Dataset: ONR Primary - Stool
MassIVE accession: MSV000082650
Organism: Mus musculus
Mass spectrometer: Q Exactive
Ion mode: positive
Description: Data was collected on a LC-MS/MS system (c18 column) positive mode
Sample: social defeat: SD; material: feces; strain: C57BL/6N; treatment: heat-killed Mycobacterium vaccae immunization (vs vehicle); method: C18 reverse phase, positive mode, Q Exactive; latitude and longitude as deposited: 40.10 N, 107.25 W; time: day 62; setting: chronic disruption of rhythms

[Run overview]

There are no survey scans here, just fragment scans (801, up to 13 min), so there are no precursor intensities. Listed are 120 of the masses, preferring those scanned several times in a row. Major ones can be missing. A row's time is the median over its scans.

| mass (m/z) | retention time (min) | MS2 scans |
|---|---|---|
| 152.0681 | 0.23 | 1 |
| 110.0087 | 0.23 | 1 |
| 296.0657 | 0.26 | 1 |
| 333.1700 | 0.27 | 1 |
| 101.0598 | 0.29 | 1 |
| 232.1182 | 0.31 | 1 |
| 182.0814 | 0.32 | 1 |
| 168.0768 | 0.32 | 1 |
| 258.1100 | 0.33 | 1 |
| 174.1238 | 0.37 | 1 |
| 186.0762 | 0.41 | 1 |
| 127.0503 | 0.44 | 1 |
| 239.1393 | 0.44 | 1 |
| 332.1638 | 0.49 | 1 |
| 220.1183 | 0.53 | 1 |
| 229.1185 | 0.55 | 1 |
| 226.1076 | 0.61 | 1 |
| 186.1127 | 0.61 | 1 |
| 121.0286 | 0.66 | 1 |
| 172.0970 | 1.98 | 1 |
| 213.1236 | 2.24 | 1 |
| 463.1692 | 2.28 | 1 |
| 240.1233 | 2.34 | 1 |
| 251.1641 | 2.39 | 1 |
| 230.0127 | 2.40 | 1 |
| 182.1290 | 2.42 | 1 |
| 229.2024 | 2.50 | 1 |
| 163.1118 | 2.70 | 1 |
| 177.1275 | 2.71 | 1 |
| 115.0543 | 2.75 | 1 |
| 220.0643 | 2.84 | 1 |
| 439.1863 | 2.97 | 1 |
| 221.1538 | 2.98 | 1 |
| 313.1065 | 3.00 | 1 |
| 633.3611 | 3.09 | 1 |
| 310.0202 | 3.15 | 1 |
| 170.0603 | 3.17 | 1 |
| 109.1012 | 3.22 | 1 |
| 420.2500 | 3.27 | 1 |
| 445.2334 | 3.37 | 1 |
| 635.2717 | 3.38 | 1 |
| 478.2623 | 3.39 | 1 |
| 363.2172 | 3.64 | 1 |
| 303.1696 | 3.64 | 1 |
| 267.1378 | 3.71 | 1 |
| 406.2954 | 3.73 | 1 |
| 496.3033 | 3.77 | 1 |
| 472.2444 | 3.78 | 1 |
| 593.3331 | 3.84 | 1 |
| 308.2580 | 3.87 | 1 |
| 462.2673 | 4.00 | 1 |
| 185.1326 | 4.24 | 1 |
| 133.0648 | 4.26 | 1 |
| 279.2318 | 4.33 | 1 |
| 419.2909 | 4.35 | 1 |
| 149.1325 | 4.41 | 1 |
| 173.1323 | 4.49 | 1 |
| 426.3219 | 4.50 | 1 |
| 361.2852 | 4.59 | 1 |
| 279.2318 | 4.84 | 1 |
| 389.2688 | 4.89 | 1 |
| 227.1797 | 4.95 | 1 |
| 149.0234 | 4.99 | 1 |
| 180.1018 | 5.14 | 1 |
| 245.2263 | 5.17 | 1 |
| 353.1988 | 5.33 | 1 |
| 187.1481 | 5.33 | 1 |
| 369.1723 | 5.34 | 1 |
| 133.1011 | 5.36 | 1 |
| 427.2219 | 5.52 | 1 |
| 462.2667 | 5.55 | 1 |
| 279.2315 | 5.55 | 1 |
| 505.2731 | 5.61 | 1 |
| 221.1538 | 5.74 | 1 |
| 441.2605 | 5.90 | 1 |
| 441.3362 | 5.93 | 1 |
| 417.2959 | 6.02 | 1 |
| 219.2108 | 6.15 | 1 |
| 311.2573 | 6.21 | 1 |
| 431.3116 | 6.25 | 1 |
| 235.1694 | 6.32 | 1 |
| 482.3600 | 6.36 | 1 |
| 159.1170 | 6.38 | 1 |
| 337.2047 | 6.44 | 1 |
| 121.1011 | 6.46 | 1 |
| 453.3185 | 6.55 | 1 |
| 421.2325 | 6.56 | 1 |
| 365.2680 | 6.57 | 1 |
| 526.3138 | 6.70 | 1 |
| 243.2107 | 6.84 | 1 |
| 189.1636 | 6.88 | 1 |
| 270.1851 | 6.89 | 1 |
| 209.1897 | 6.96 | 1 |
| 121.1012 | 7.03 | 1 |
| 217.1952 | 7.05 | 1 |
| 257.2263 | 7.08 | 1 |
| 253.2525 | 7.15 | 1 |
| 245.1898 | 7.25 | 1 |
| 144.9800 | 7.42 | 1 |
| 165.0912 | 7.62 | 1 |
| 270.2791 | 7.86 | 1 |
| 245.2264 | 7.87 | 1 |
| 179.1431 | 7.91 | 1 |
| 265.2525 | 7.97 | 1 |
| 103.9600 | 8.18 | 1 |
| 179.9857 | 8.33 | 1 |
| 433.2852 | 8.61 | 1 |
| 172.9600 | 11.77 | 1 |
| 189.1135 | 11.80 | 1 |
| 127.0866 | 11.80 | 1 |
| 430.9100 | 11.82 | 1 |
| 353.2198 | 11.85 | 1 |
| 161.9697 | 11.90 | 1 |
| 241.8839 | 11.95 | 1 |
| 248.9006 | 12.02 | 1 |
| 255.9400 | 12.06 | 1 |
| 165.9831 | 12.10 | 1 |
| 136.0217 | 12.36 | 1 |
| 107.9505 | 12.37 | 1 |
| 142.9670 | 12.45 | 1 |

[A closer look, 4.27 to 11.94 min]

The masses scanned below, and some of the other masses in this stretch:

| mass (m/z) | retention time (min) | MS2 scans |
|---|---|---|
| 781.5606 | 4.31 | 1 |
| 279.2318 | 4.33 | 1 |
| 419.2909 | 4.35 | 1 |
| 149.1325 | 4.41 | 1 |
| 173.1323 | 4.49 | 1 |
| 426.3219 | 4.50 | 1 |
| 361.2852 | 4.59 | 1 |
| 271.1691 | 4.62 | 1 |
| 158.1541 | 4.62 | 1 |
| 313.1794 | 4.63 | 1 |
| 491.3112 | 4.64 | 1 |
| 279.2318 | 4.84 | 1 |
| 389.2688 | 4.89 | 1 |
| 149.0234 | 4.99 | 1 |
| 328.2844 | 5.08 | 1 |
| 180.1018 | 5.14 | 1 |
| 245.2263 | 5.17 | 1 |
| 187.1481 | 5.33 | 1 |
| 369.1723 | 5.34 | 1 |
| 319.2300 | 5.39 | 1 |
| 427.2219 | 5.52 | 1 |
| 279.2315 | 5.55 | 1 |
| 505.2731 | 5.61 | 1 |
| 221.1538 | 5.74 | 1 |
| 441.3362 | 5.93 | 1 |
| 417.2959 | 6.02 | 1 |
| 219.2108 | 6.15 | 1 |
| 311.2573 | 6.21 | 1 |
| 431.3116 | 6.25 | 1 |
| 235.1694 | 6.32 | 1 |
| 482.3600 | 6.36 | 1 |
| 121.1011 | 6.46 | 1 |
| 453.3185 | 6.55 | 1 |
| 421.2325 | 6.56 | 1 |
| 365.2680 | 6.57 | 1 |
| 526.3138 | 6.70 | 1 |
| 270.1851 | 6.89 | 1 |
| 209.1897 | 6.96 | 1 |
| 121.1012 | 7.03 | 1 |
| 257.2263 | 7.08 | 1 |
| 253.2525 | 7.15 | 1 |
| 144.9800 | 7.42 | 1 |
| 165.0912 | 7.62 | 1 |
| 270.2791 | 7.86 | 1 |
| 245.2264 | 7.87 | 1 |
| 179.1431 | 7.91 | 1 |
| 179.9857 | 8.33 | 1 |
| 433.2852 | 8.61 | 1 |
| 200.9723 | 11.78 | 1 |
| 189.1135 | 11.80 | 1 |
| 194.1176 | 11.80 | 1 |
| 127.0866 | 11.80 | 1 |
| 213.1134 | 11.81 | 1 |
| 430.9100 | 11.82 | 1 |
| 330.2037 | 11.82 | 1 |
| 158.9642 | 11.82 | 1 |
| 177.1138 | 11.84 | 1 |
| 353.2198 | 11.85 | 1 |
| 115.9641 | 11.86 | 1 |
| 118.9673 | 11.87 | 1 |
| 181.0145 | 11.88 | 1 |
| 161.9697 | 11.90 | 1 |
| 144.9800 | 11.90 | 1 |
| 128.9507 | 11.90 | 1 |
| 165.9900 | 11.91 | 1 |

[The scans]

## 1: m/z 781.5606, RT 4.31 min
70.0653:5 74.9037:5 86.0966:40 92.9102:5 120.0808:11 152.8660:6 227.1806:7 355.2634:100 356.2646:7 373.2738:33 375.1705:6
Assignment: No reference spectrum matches. No confident formula. By mass alone: 120.0808 C8H10N+, 86.0966 C5H12N+. Possible markers: 86.0966 (leucine or isoleucine immonium).

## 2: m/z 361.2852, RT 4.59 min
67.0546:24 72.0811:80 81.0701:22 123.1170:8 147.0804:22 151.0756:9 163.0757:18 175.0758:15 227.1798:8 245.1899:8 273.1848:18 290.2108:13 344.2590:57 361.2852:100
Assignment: Composition C22H37N2O2+; not identified further. (p = 0.99).
Fragment ions: 67.0546 C5H7+; 72.0811 C4H10N+; 81.0701 C6H9+; 123.1170 C9H15+; 147.0804 C10H11O+; 151.0756 C9H11O2+; 163.0757 C10H11O2+; 175.0758 C11H11O2+; 227.1798 C17H23+; 245.1899 C17H25O+; 273.1848 C18H25O2+ loss of C4H12N2; 290.2108 C18H28NO2+ loss of C4H9N; 344.2590 C22H34NO2+ loss of NH3; 361.2852 C22H37N2O2+ precursor

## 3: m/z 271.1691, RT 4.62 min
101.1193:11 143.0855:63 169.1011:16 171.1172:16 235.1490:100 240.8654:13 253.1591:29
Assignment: Composition C18H23O2+; not identified further. (p = 0.99).
Fragment ions: 143.0855 C11H11+; 169.1011 C13H13+; 171.1172 C13H15+; 235.1490 C18H19+ loss of 2 H2O; 253.1591 C18H21O+ loss of H2O

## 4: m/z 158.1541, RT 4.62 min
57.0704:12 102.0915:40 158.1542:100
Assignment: C9H20NO+; most likely C9H19NO as [M+H]+. No structure assigned. (p = 0.98).
Fragment ions: 57.0704 C4H9+; 102.0915 C5H12NO+ loss of C4H8; 158.1542 C9H20NO+ precursor

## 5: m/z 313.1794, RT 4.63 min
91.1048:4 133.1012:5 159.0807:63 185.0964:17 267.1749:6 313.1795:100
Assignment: Composition C20H25O3+; not identified further. (p = 1.00).
Fragment ions: 133.1012 C10H13+; 159.0807 C11H11O+; 185.0964 C13H13O+; 267.1749 C19H23O+ loss of CH2O2; 313.1795 C20H25O3+ precursor

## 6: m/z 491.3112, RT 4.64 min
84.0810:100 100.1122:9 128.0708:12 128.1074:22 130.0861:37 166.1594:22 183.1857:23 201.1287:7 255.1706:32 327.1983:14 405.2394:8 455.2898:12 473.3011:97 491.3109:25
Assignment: Tentative composition C27H43N2O6+. (p = 0.77).
Fragment ions: 84.0810 C5H10N+; 100.1122 C6H14N+; 128.0708 C6H10NO2+; 128.1074 C7H14NO+; 130.0861 C6H12NO2+; 166.1594 C11H20N+; 183.1857 C11H23N2+; 255.1706 C13H23N2O3+; 327.1983 C24H25N+•; 405.2394 C22H33N2O5+ loss of C5H10O; 455.2898 C27H39N2O4+ loss of 2 H2O; 473.3011 C27H41N2O5+ loss of H2O; 491.3109 C27H43N2O6+ precursor

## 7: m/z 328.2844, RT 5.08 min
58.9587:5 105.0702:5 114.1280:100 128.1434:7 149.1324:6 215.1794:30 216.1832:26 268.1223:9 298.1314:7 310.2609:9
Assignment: Tentative composition C19H38NO3+. (p = 0.51).
Fragment ions: 105.0702 C8H9+; 114.1280 C7H16N+; 128.1434 C8H18N+; 149.1324 C11H17+; 215.1794 C16H23+

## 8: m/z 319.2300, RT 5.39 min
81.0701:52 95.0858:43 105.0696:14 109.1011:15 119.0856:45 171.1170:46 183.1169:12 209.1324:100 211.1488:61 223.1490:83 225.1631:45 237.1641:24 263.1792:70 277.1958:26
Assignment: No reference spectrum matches. No confident formula. By mass alone: 119.0856 C9H11+, 109.1011 C8H13+, 105.0696 C8H9+, 95.0858 C7H11+, 81.0701 C6H9+.

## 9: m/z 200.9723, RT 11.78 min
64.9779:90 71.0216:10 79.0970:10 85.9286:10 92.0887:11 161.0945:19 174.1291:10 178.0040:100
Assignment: Reads as inorganic or metal-containing ion. A better scan would help confirm this. (p = 0.78)

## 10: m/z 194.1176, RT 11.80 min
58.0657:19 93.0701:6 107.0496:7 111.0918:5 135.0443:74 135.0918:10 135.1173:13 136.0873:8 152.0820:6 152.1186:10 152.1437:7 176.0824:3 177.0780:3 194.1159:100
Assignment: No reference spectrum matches. Candidate ion formulas, none certain: C11H16NO2+, score 0.59. Top candidate: [M+H]+ of C11H15NO2. Under C11H16NO2+: assigned product ions: 135.1173 C10H15+, 135.0443 C8H7O2+, 107.0496 C7H7O+, 93.0701 C7H9+, 58.0657 C3H8N+. Neutral losses: C3H9N to 135.0443.

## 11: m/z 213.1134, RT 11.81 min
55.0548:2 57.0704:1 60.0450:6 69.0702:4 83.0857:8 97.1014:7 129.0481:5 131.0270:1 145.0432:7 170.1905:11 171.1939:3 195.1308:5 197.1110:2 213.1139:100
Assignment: Composition C12H13N4+; not identified further. Another ion of the same compound would help confirm this.

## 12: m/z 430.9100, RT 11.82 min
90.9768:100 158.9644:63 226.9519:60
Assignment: Reads as salt cluster ion. (p = 0.80)

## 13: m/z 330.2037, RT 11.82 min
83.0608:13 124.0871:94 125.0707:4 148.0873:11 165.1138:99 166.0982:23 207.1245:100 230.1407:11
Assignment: Tentative composition C16H24N7O+. Another ion of the same compound would help confirm this. (p = 0.70).
Fragment ions: 83.0608 C4H7N2+; 124.0871 C6H10N3+; 148.0873 C8H10N3+; 165.1138 C8H13N4+; 166.0982 C8H12N3O+; 207.1245 C10H15N4O+; 230.1407 C12H16N5+

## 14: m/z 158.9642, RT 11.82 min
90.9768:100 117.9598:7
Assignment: Reads as salt cluster ion. (p = 0.80)

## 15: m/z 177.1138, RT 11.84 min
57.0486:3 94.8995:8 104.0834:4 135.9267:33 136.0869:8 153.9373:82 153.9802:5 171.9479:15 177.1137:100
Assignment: Composition C9H13N4+; not identified further. A better scan would help confirm this. Much of the strong signal is not assigned to this ion.

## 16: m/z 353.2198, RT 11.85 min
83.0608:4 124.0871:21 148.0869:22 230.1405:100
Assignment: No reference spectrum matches. No confident formula. By mass alone: 148.0869 C8H10N3+, 124.0871 C6H10N3+.

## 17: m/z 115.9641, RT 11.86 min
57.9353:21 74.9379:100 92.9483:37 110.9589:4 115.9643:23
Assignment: Reads as inorganic or metal-containing ion. (p = 0.80)

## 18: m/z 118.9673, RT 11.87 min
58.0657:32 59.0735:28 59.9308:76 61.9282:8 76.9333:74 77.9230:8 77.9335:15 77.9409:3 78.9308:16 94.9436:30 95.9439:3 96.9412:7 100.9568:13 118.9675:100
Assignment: Reads as inorganic or metal-containing ion. (p = 0.80)

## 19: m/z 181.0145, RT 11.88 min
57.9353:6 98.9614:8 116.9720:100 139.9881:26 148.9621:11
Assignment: Reads as inorganic or metal-containing ion. (p = 0.80)

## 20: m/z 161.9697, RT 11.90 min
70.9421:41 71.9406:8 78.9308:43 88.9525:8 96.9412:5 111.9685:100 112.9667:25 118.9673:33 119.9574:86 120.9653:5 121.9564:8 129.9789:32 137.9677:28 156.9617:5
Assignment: Reads as inorganic or metal-containing ion. (p = 0.80)

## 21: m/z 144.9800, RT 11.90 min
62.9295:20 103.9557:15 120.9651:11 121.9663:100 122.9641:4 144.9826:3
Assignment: Reads as inorganic or metal-containing ion. (p = 0.80)

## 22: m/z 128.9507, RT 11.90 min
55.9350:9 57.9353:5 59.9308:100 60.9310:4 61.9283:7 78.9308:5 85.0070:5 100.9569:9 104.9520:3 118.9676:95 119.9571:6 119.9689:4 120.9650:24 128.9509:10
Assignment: Reads as inorganic or metal-containing ion. (p = 0.80)

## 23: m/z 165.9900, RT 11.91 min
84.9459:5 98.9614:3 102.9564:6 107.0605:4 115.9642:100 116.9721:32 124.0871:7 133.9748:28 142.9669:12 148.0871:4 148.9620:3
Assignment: Reads as inorganic or metal-containing ion. (p = 0.80)

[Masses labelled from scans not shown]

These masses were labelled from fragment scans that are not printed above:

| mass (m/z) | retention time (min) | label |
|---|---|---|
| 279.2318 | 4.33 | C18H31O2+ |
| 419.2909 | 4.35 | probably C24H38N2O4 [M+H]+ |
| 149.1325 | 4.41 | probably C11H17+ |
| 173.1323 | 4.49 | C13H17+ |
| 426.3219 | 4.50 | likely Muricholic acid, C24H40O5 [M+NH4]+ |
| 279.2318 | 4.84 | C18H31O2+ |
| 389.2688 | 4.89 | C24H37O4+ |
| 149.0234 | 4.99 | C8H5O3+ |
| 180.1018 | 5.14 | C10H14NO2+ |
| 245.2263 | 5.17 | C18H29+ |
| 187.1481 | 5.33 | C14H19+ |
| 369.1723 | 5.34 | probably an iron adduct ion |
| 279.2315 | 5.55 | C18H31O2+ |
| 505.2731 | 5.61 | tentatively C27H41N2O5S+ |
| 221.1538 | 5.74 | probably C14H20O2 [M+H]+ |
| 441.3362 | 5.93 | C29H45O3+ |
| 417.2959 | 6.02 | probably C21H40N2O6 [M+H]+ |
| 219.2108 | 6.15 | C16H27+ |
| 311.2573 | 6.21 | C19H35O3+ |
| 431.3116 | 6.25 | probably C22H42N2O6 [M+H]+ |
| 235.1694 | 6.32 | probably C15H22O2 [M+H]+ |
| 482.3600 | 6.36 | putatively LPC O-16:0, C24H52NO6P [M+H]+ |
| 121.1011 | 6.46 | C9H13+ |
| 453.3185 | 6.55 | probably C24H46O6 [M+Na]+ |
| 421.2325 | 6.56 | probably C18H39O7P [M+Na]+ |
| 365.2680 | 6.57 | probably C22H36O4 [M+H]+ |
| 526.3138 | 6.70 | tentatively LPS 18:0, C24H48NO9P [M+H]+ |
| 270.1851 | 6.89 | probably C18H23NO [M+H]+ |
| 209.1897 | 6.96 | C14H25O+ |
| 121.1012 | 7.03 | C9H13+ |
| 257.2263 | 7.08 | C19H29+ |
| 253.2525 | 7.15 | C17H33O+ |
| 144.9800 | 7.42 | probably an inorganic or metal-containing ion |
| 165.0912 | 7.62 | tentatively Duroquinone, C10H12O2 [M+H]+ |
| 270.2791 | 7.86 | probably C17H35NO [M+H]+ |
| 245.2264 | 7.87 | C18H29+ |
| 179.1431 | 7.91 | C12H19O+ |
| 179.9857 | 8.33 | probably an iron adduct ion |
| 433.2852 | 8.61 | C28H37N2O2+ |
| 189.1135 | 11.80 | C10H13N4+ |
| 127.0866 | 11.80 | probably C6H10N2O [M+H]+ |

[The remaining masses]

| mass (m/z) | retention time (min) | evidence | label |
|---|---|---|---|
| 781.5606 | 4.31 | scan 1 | unlabelled |
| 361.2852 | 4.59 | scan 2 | C22H37N2O2+ |
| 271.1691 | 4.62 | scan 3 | C18H23O2+ |
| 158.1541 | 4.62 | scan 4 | probably C9H19NO [M+H]+ |
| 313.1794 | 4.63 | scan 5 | C20H25O3+ |
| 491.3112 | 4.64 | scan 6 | tentatively C27H43N2O6+ |
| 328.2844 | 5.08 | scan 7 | tentatively C19H38NO3+ |
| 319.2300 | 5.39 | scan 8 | unlabelled |
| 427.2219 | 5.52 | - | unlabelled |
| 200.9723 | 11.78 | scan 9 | probably an inorganic or metal-containing ion |
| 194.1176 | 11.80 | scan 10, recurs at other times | unlabelled (perhaps background, or a peak's tail) |
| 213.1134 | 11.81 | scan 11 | probably C12H13N4+ |
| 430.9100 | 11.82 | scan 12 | probably a salt cluster ion |
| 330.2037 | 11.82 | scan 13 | tentatively C16H24N7O+ |
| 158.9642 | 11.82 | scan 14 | probably a salt cluster ion |
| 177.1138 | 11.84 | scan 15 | probably C9H13N4+ (the spectrum may be mixed) |
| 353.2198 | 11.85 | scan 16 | unlabelled |
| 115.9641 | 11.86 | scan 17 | probably an inorganic or metal-containing ion |
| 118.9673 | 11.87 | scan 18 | probably an inorganic or metal-containing ion |
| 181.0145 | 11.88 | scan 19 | probably an inorganic or metal-containing ion |
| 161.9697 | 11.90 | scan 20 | probably an inorganic or metal-containing ion |
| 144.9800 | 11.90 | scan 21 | probably an inorganic or metal-containing ion |
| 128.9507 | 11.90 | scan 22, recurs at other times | probably an inorganic or metal-containing ion (perhaps background, or a peak's tail) |
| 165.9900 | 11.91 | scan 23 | probably an inorganic or metal-containing ion |